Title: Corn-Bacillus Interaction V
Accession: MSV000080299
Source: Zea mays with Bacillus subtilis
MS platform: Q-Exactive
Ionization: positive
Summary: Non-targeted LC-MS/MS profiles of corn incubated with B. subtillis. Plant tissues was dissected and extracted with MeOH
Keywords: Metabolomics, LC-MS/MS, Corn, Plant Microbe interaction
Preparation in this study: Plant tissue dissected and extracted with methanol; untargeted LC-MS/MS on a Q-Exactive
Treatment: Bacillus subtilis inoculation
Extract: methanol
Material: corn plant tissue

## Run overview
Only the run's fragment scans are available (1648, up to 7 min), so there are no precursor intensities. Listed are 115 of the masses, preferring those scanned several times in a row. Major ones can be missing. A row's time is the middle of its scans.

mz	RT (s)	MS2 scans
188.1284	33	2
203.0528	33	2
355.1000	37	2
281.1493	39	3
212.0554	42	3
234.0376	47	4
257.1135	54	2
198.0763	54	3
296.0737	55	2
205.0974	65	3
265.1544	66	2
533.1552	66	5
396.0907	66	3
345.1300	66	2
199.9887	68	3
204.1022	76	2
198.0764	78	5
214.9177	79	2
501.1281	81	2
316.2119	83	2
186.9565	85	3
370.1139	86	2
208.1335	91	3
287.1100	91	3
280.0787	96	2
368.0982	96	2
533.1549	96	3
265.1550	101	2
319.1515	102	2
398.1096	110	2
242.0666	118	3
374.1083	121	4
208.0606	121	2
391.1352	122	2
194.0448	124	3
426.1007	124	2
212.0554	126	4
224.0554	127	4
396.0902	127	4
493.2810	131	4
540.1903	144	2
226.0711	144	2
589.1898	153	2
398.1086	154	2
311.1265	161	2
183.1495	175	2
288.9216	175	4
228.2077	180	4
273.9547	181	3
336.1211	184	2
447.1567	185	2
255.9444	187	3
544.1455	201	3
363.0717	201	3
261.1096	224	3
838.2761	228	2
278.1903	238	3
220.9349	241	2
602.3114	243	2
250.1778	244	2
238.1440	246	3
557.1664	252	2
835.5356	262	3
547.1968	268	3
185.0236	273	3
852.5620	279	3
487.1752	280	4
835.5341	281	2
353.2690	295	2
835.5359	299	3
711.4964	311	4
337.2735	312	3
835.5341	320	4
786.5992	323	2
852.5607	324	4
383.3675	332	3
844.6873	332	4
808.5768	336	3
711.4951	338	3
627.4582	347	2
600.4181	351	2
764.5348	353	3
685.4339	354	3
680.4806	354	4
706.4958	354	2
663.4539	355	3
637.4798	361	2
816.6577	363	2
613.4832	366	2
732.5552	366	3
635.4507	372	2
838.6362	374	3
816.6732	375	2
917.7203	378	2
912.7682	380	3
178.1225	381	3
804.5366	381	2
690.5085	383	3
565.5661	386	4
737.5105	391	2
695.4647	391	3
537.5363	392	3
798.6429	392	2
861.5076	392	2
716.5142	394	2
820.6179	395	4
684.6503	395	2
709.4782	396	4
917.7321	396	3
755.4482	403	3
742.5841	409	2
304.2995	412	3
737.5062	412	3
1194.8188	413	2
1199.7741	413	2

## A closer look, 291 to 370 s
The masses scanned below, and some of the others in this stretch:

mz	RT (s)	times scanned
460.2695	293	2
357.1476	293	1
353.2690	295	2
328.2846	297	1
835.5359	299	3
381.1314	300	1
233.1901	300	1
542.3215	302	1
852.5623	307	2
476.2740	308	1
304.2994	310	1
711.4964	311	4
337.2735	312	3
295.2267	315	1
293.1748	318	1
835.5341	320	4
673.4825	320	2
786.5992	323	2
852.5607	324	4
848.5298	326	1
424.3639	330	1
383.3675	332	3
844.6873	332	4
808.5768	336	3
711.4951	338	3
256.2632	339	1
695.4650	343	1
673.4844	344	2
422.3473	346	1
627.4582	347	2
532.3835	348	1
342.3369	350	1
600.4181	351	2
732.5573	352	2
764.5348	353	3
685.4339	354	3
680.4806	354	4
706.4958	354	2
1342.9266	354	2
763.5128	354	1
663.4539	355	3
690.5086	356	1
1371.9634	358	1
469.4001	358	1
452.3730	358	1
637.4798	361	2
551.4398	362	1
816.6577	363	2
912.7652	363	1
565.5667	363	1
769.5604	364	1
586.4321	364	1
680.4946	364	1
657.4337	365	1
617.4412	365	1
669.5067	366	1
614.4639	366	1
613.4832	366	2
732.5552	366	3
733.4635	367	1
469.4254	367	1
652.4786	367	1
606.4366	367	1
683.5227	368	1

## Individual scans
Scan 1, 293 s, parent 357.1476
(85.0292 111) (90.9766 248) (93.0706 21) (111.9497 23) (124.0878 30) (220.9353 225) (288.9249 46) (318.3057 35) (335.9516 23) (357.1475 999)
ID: By mass alone: 93.0706 C7H9+, 85.0292 C4H5O2+.

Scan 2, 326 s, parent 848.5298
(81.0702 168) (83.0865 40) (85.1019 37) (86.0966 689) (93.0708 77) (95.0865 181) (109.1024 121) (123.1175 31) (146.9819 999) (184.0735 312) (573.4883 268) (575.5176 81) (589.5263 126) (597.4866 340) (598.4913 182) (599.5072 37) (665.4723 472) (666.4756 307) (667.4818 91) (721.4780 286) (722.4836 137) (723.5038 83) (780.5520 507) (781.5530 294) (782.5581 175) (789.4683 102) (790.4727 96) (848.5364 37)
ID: By mass alone: 86.0966 C5H12N+, 81.0702 C6H9+.

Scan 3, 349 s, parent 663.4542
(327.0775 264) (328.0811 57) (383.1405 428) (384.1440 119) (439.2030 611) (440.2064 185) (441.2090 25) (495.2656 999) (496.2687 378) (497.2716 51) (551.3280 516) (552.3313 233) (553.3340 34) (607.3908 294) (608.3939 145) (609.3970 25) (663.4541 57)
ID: [M+H]+ of Tris(2,4-di-tert-butylphenyl)phosphate (C42H63O4P); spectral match. CC(C)(C)c1ccc(OP(=O)(Oc2ccc(C(C)(C)C)cc2C(C)(C)C)Oc2ccc(C(C)(C)C)cc2C(C)(C)C)c(C(C)(C)C)c1. Belongs to Organic acids and derivatives > Organic phosphoric acids and derivatives.
Peak formulas, by exact mass:
  663.4541 = precursor
  607.3908 = C38H56O4P+ loss of C4H8
  551.3280 = C34H48O4P+
  495.2656 = C30H40O4P+
  439.2030 = C26H32O4P+
  383.1405 = C22H24O4P+
  327.0775 = C18H16O4P+

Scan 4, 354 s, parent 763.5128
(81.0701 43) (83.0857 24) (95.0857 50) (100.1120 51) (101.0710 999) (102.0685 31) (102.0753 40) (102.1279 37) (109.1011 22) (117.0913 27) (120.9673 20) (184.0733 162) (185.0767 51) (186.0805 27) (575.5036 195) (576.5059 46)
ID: By mass alone: 101.0710 C4H9N2O+, 100.1120 C6H14N+, 95.0857 C7H11+.

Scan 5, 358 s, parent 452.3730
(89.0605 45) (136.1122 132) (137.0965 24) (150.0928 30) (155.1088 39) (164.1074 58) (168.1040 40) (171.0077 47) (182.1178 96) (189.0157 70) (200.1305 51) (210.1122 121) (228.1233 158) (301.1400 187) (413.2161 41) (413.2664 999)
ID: By mass alone: 164.1074 C10H14NO+, 136.1122 C9H14N+.

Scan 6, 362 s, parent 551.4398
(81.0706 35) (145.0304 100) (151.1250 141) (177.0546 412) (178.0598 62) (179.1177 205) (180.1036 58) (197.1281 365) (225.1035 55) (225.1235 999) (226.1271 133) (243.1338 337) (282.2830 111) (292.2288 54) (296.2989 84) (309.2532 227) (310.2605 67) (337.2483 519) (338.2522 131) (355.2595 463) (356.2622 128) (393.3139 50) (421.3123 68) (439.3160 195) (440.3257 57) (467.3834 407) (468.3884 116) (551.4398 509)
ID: Tentative composition C32H59N2O5+. This scan alone may not settle the call. (p = 0.67).
Peak formulas, by exact mass:
  551.4398 = precursor
  467.3834 = C27H51N2O4+ loss of C5H8O
  439.3160 = C24H43N2O5+
  355.2595 = C19H35N2O4+
  337.2483 = C19H33N2O3+
  309.2532 = C18H33N2O2+
  243.1338 = C11H19N2O4+
  225.1235 = C11H17N2O3+
  197.1281 = C10H17N2O2+
  179.1177 = C10H15N2O+
  177.0546 = C10H9O3+

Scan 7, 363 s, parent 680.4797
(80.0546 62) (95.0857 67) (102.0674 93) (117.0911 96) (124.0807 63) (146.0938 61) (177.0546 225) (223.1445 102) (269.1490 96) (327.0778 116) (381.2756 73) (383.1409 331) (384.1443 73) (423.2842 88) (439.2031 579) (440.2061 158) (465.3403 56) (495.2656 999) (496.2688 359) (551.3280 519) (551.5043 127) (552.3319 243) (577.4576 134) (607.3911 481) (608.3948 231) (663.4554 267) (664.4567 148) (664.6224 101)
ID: This mass peaks at the same time as that of scan 3, and together they fit one molecule, C42H63O4P, as [M+H]+ there and [M+NH4]+ here. [M+NH4]+ of C42H63O4P, probably Tris(2,4-di-tert-butylphenyl)phosphate, CC(C)(C)c1ccc(OP(=O)(Oc2ccc(C(C)(C)C)cc2C(C)(C)C)Oc2ccc(C(C)(C)C)cc2C(C)(C)C)c(C(C)(C)C)c1. (p = 0.82). Class: Organic phosphoric acids and derivatives.
Peak formulas, by exact mass:
  663.4554 = C42H64O4P+ loss of NH3
  607.3911 = C38H56O4P+ loss of C4H11N
  551.5043 = C38H65NO+•
  551.3280 = C34H48O4P+
  495.2656 = C30H40O4P+
  439.2031 = C26H32O4P+
  383.1409 = C22H24O4P+
  327.0778 = C18H16O4P+
  95.0857 = C7H11+
Candidates for C42H63O4P [M+NH4]+, with the chance of each:
  Tris(2,4-di-tert-butylphenyl)phosphate, CC(C)(C)c1ccc(OP(=O)(Oc2ccc(C(C)(C)C)cc2C(C)(C)C)Oc2ccc(C(C)(C)C)cc2C(C)(C)C)c(C(C)(C)C)c1, p=0.82
  other, p=0.18

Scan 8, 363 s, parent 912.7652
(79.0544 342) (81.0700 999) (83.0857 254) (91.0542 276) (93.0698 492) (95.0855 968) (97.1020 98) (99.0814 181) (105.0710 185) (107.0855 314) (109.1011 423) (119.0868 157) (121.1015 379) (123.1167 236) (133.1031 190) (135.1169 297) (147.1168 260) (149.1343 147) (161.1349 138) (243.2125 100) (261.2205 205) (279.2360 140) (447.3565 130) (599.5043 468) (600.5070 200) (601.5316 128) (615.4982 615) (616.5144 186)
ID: Tentative composition C57H102NO7+.
Peak formulas, by exact mass:
  616.5144 = C35H70NO7+
  615.4982 = C39H67O5+
  599.5043 = C39H67O4+
  261.2205 = C18H29O+
  147.1168 = C11H15+
  135.1169 = C10H15+
  123.1167 = C9H15+
  121.1015 = C9H13+
  109.1011 = C8H13+
  107.0855 = C8H11+
  99.0814 = C6H11O+
  97.1020 = C7H13+
  95.0855 = C7H11+
  93.0698 = C7H9+
  91.0542 = C7H7+
  83.0857 = C6H11+
  81.0700 = C6H9+
  79.0544 = C6H7+

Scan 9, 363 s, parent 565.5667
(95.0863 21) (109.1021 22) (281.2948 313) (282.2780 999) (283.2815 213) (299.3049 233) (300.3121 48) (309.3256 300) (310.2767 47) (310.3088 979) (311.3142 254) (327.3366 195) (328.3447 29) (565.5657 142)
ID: Likely N-[2-(hexadecanoylamino)ethyl]octadecanamide, CCCCCCCCCCCCCCCCCC(=O)NCCNC(=O)CCCCCCCCCCCCCCC or a close isomer (C36H72N2O2, [M+H]+). (p = 0.73). Class: Fatty Acyls.
Peak formulas, by exact mass:
  565.5657 = precursor
  327.3366 = C20H43N2O+
  309.3256 = C20H41N2+
  299.3049 = C18H39N2O+
  282.2780 = C18H36NO+
  281.2948 = C18H37N2+

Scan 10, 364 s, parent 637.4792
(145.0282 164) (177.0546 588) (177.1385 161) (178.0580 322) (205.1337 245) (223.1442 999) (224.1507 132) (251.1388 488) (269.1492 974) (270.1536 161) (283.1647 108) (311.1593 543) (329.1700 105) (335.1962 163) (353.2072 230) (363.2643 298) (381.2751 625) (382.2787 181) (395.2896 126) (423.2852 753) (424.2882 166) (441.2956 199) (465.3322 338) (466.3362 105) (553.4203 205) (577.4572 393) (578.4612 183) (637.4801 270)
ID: Neutral losses: C2H4O2 to 577.4572. Ranked ion formulas (unconfirmed): C36H65N2O7+, score 0.72. Under C36H65N2O7+: fragment formulas: 577.4572 C34H61N2O5+, 553.4203 C31H57N2O6+, 465.3322 C26H45N2O5+, 441.2956 C23H41N2O6+, 423.2852 C23H39N2O5+, 395.2896 C22H39N2O4+, 381.2751 C21H37N2O4+, 363.2643 C21H35N2O3+, 353.2072 C18H29N2O5+, 335.1962 C18H27N2O4+, 329.1700 C15H25N2O6+, 311.1593 C15H23N2O5+, 283.1647 C14H23N2O4+, 269.1492 C13H21N2O4+, 251.1388 C13H19N2O3+, 223.1442 C12H19N2O2+, 205.1337 C12H17N2O+, 177.1385 C11H17N2+, 177.0546 C10H9O3+, 145.0282 C9H5O2+.

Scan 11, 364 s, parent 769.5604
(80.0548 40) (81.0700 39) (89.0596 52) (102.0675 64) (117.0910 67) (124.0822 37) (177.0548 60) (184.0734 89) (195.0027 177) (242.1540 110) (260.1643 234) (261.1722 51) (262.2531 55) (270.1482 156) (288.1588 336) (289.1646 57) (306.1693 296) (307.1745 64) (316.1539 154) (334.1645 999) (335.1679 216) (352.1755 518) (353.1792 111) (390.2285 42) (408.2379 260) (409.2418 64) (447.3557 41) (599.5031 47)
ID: By mass alone: 117.0910 C6H13O2+, 89.0596 C4H9O2+.

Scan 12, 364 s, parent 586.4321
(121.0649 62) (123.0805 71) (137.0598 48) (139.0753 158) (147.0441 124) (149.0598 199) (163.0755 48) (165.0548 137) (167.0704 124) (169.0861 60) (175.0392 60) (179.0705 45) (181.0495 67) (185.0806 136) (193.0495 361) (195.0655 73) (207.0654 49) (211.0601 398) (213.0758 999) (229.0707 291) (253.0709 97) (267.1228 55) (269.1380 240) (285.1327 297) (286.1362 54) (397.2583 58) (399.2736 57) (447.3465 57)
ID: Tentative composition C32H60NO8+. (p = 0.59).
Peak formulas, by exact mass:
  399.2736 = C22H39O6+
  397.2583 = C22H37O6+
  285.1327 = C14H21O6+
  269.1380 = C14H21O5+
  267.1228 = C14H19O5+
  253.0709 = C12H13O6+
  229.0707 = C10H13O6+
  213.0758 = C10H13O5+
  211.0601 = C10H11O5+
  207.0654 = C11H11O4+
  195.0655 = C10H11O4+
  193.0495 = C10H9O4+
  185.0806 = C9H13O4+
  181.0495 = C9H9O4+
  179.0705 = C10H11O3+
  175.0392 = C10H7O3+
  169.0861 = C9H13O3+
  167.0704 = C9H11O3+
  165.0548 = C9H9O3+
  163.0755 = C10H11O2+
  149.0598 = C9H9O2+
  147.0441 = C9H7O2+
  139.0753 = C8H11O2+
  137.0598 = C8H9O2+
  123.0805 = C8H11O+
  121.0649 = C8H9O+

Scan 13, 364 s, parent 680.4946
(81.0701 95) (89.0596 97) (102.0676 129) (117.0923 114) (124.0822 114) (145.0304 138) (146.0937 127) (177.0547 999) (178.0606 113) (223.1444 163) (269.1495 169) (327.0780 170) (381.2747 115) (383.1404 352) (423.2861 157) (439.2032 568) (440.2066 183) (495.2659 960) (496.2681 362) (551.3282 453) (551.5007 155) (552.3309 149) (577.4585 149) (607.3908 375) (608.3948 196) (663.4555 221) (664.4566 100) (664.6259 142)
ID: By mass alone: 89.0596 C4H9O2+, 81.0701 C6H9+.

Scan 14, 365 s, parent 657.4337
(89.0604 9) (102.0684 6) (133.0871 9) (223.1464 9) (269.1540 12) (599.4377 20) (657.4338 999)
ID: The ion is C37H62NaO8+. (p = 0.98). Class: Cinnamic acids and derivatives. Another ion of the same compound would help confirm this.
Peak formulas, by exact mass:
  657.4338 = precursor
  269.1540 = C18H21O2+

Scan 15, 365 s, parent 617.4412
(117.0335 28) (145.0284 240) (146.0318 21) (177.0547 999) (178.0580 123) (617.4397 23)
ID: [M+H]+ of C37H60O7; a weak lead is COc1cc(C=CC(=O)OCC2COC(=O)CCCCCCCCCCCCCCCCCCCCCCCO2)ccc1O or something close to it. (p = 0.51).
Peak formulas, by exact mass:
  617.4397 = precursor
  177.0547 = C10H9O3+
  145.0284 = C9H5O2+
Candidates, with the chance of each:
  COc1cc(C=CC(=O)OCC2COC(=O)CCCCCCCCCCCCCCCCCCCCCCCO2)ccc1O as [M+H]+, p=0.32
  COc1cc(C=CC(=O)OCCCCCCCCCCCCCCCCCCCCCCCC(=O)OCC(O)CO)ccc1O as [M+H-H2O]+, p=0.09
  other, p=0.59

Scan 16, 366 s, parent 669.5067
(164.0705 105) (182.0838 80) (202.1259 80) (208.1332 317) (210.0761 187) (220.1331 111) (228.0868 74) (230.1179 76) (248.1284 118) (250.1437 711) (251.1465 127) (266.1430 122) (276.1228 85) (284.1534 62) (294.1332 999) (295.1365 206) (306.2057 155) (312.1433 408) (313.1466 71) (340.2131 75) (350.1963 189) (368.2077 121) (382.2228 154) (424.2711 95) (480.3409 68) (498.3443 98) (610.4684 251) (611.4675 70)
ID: Tentative composition C37H69N2O8+. Another ion of the same compound would help confirm this. (p = 0.53).
Peak formulas, by exact mass:
  610.4684 = C35H64NO7+ loss of C2H5NO
  498.3443 = C27H48NO7+
  424.2711 = C23H38NO6+
  382.2228 = C20H32NO6+
  368.2077 = C19H30NO6+
  350.1963 = C19H28NO5+
  340.2131 = C18H30NO5+
  312.1433 = C15H22NO6+
  306.2057 = C18H28NO3+
  294.1332 = C15H20NO5+
  276.1228 = C15H18NO4+
  250.1437 = C14H20NO3+
  248.1284 = C14H18NO3+
  230.1179 = C14H16NO2+
  228.0868 = C10H14NO5+
  220.1331 = C13H18NO2+
  210.0761 = C10H12NO4+
  208.1332 = C12H18NO2+
  164.0705 = C9H10NO2+

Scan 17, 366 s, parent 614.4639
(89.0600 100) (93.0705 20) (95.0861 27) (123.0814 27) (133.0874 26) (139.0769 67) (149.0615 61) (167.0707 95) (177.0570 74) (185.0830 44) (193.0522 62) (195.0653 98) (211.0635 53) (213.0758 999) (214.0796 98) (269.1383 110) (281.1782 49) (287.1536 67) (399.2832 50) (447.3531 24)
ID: By mass alone: 167.0707 C9H11O3+, 89.0600 C4H9O2+.

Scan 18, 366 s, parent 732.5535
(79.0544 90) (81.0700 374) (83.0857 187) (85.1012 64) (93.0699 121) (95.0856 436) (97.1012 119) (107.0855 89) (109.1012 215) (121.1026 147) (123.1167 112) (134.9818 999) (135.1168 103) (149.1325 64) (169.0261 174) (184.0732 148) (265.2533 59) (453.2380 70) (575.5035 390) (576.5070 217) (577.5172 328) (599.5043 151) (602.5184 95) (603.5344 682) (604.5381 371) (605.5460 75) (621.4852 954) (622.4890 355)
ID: Tentative composition C40H79NO8P+. (p = 0.76).
Peak formulas, by exact mass:
  621.4852 = C34H70O7P+
  603.5344 = C39H71O4+
  599.5043 = C39H67O4+
  577.5172 = C37H69O4+
  575.5035 = C37H67O4+
  265.2533 = C18H33O+
  184.0732 = C5H15NO4P+
  169.0261 = C4H10O5P+
  149.1325 = C11H17+
  135.1168 = C10H15+
  123.1167 = C9H15+
  109.1012 = C8H13+
  107.0855 = C8H11+
  97.1012 = C7H13+
  95.0856 = C7H11+
  93.0699 = C7H9+
  85.1012 = C6H13+
  83.0857 = C6H11+
  81.0700 = C6H9+
  79.0544 = C6H7+

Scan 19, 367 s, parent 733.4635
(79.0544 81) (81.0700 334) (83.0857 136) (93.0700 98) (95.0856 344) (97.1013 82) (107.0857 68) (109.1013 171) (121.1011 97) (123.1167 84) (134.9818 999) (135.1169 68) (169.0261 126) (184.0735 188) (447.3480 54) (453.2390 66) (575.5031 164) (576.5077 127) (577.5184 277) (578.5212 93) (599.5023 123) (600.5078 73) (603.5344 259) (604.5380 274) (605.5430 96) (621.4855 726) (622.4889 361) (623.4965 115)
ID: By mass alone: 135.1169 C10H15+, 123.1167 C9H15+, 121.1011 C9H13+, 109.1013 C8H13+, 107.0857 C8H11+, 97.1013 C7H13+, 95.0856 C7H11+, 93.0700 C7H9+, 83.0857 C6H11+, 81.0700 C6H9+, 79.0544 C6H7+.

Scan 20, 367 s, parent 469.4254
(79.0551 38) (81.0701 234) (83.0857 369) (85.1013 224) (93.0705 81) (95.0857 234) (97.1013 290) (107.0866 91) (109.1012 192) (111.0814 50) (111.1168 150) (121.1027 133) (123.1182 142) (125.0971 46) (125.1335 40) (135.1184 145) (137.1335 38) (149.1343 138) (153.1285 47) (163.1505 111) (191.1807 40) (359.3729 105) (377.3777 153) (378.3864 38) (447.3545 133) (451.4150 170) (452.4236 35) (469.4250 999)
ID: Tentatively the lipid MG 26:1 (C29H56O4, [M+H]+). (p = 0.52).
Peak formulas, by exact mass:
  469.4250 = precursor
  451.4150 = C29H55O3+ loss of H2O
  377.3777 = C26H49O+ loss of C3H8O3
  137.1335 = C10H17+
  125.1335 = C9H17+
  111.1168 = C8H15+
  111.0814 = C7H11O+
  109.1012 = C8H13+
  97.1013 = C7H13+
  95.0857 = C7H11+
  93.0705 = C7H9+
  85.1013 = C6H13+
  83.0857 = C6H11+
  81.0701 = C6H9+
  79.0551 = C6H7+

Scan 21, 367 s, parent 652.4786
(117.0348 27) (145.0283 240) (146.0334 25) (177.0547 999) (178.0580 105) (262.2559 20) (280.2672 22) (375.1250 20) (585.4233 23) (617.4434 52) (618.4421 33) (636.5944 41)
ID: [M+NH4]+ of C37H62O8; a weak lead is COc1cc(C=CC(=O)OCCCCCCCCCCCCCCCCCCCCCCCC(=O)OCC(O)CO)ccc1O or something close to it. (p = 0.51). Class: Cinnamic acids and derivatives.
Peak formulas, by exact mass:
  617.4434 = C37H61O7+ loss of H2O + NH3
  177.0547 = C10H9O3+
  145.0283 = C9H5O2+

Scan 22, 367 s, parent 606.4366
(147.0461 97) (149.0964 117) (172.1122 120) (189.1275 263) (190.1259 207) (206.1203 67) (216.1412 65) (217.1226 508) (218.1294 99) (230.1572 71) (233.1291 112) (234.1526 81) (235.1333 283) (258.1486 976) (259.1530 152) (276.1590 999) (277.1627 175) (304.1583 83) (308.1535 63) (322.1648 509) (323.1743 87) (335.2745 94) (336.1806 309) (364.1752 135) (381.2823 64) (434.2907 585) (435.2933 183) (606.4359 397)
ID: By mass alone: 172.1122 C12H14N+, 149.0964 C10H13O+.

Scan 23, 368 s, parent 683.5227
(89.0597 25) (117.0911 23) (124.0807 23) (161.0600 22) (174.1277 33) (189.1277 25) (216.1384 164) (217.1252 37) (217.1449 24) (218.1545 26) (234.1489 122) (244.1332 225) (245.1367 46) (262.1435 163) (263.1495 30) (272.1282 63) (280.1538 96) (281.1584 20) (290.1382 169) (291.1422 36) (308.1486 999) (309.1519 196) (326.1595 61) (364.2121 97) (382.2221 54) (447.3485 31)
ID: Tentative composition C38H71N2O8+. (p = 0.58).
Peak formulas, by exact mass:
  382.2221 = C20H32NO6+
  364.2121 = C20H30NO5+
  326.1595 = C16H24NO6+
  308.1486 = C16H22NO5+
  290.1382 = C16H20NO4+
  280.1538 = C15H22NO4+
  272.1282 = C16H18NO3+
  262.1435 = C15H20NO3+
  244.1332 = C15H18NO2+
  234.1489 = C14H20NO2+
  216.1384 = C14H18NO+

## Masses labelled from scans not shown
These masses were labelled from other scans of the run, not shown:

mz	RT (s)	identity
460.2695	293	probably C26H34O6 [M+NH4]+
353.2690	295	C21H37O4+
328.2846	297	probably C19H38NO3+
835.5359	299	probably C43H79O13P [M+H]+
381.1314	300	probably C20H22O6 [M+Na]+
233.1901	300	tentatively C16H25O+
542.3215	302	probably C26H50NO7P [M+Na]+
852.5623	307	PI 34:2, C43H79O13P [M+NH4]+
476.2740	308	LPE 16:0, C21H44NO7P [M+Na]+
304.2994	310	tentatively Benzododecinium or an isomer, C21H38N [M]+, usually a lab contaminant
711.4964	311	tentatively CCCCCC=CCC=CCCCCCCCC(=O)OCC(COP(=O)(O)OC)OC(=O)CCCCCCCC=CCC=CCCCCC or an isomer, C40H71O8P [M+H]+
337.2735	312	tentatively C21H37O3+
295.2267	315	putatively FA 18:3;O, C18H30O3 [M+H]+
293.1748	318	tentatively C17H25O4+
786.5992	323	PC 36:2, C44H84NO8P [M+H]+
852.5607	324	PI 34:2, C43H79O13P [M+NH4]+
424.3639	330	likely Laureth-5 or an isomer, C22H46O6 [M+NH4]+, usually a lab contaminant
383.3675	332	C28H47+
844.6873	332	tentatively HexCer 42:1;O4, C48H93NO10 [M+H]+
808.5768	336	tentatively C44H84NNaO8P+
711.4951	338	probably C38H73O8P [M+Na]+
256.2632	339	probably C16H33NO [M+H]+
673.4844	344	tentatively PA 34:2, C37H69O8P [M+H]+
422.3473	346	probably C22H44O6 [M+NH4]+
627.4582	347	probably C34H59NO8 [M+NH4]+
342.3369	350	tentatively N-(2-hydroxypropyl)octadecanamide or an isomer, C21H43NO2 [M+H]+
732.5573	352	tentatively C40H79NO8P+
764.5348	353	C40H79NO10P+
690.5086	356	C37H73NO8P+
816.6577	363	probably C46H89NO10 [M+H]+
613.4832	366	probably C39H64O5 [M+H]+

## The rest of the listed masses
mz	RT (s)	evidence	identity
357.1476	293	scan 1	unlabelled
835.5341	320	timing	probably [M+H]+ of the molecule that gives 852.5607 (PI 34:2)
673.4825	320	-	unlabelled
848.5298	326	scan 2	unlabelled
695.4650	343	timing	probably [M+Na]+ of the molecule that gives 673.4844 (tentatively PA 34:2)
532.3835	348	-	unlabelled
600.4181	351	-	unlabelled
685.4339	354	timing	probably [M+Na]+ of the molecule that gives 663.4539 (putatively Tris(2,4-di-tert-butylphenyl)phosphate), usually a lab contaminant
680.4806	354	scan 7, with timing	probably [M+NH4]+ of the molecule that gives 663.4539 (putatively Tris(2,4-di-tert-butylphenyl)phosphate), usually a lab contaminant
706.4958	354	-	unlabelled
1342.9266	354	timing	probably [2M+NH4]+ of the molecule that gives 663.4539 (putatively Tris(2,4-di-tert-butylphenyl)phosphate), usually a lab contaminant
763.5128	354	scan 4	unlabelled
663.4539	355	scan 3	putatively Tris(2,4-di-tert-butylphenyl)phosphate, C42H63O4P [M+H]+, usually a lab contaminant
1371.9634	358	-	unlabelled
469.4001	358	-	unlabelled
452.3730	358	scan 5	unlabelled
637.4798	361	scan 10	unlabelled
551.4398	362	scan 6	tentatively C32H59N2O5+
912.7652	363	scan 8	tentatively C57H102NO7+
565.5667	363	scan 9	likely N-[2-(hexadecanoylamino)ethyl]octadecanamide or an isomer, C36H72N2O2 [M+H]+, usually a lab contaminant
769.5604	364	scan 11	unlabelled
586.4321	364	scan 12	tentatively C32H60NO8+
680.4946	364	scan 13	unlabelled
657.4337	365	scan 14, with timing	probably [M+Na]+ of the molecule that gives 652.4786 (C37H62O8)
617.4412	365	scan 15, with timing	tentatively COc1cc(C=CC(=O)OCC2COC(=O)CCCCCCCCCCCCCCCCCCCCCCCO2)ccc1O or an isomer, C37H60O7 [M+H]+, though it may just be [M+H-H2O]+ of the molecule that gives 652.4786 (C37H62O8)
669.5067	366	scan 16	tentatively C37H69N2O8+
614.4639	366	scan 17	unlabelled
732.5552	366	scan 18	tentatively C40H79NO8P+
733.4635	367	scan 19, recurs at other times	unlabelled (perhaps background, or a peak's tail)
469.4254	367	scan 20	tentatively MG 26:1, C29H56O4 [M+H]+
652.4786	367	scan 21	tentatively COc1cc(C=CC(=O)OCCCCCCCCCCCCCCCCCCCCCCCC(=O)OCC(O)CO)ccc1O or an isomer, C37H62O8 [M+NH4]+
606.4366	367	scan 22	unlabelled
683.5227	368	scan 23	tentatively C38H71N2O8+

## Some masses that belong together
- At 324 s, 2 masses probably come from one molecule, PI 34:2 (C43H79O13P): 852.5607 [M+NH4]+ and 835.5341 [M+H]+.
- At 344 s, 2 masses probably come from one molecule, tentatively PA 34:2 (C37H69O8P): 673.4844 [M+H]+ and 695.4650 [M+Na]+.
- At 355 s, 4 masses probably come from one molecule, putatively Tris(2,4-di-tert-butylphenyl)phosphate (C42H63O4P), usually a lab contaminant: 663.4539 [M+H]+, 685.4339 [M+Na]+, 680.4806 [M+NH4]+ and 1342.9266 [2M+NH4]+.
- At 367 s, 2 masses probably come from one molecule, tentatively COc1cc(C=CC(=O)OCCCCCCCCCCCCCCCCCCCCCCCC(=O)OCC(O)CO)ccc1O or an isomer (C37H62O8): 652.4786 [M+NH4]+ and 657.4337 [M+Na]+.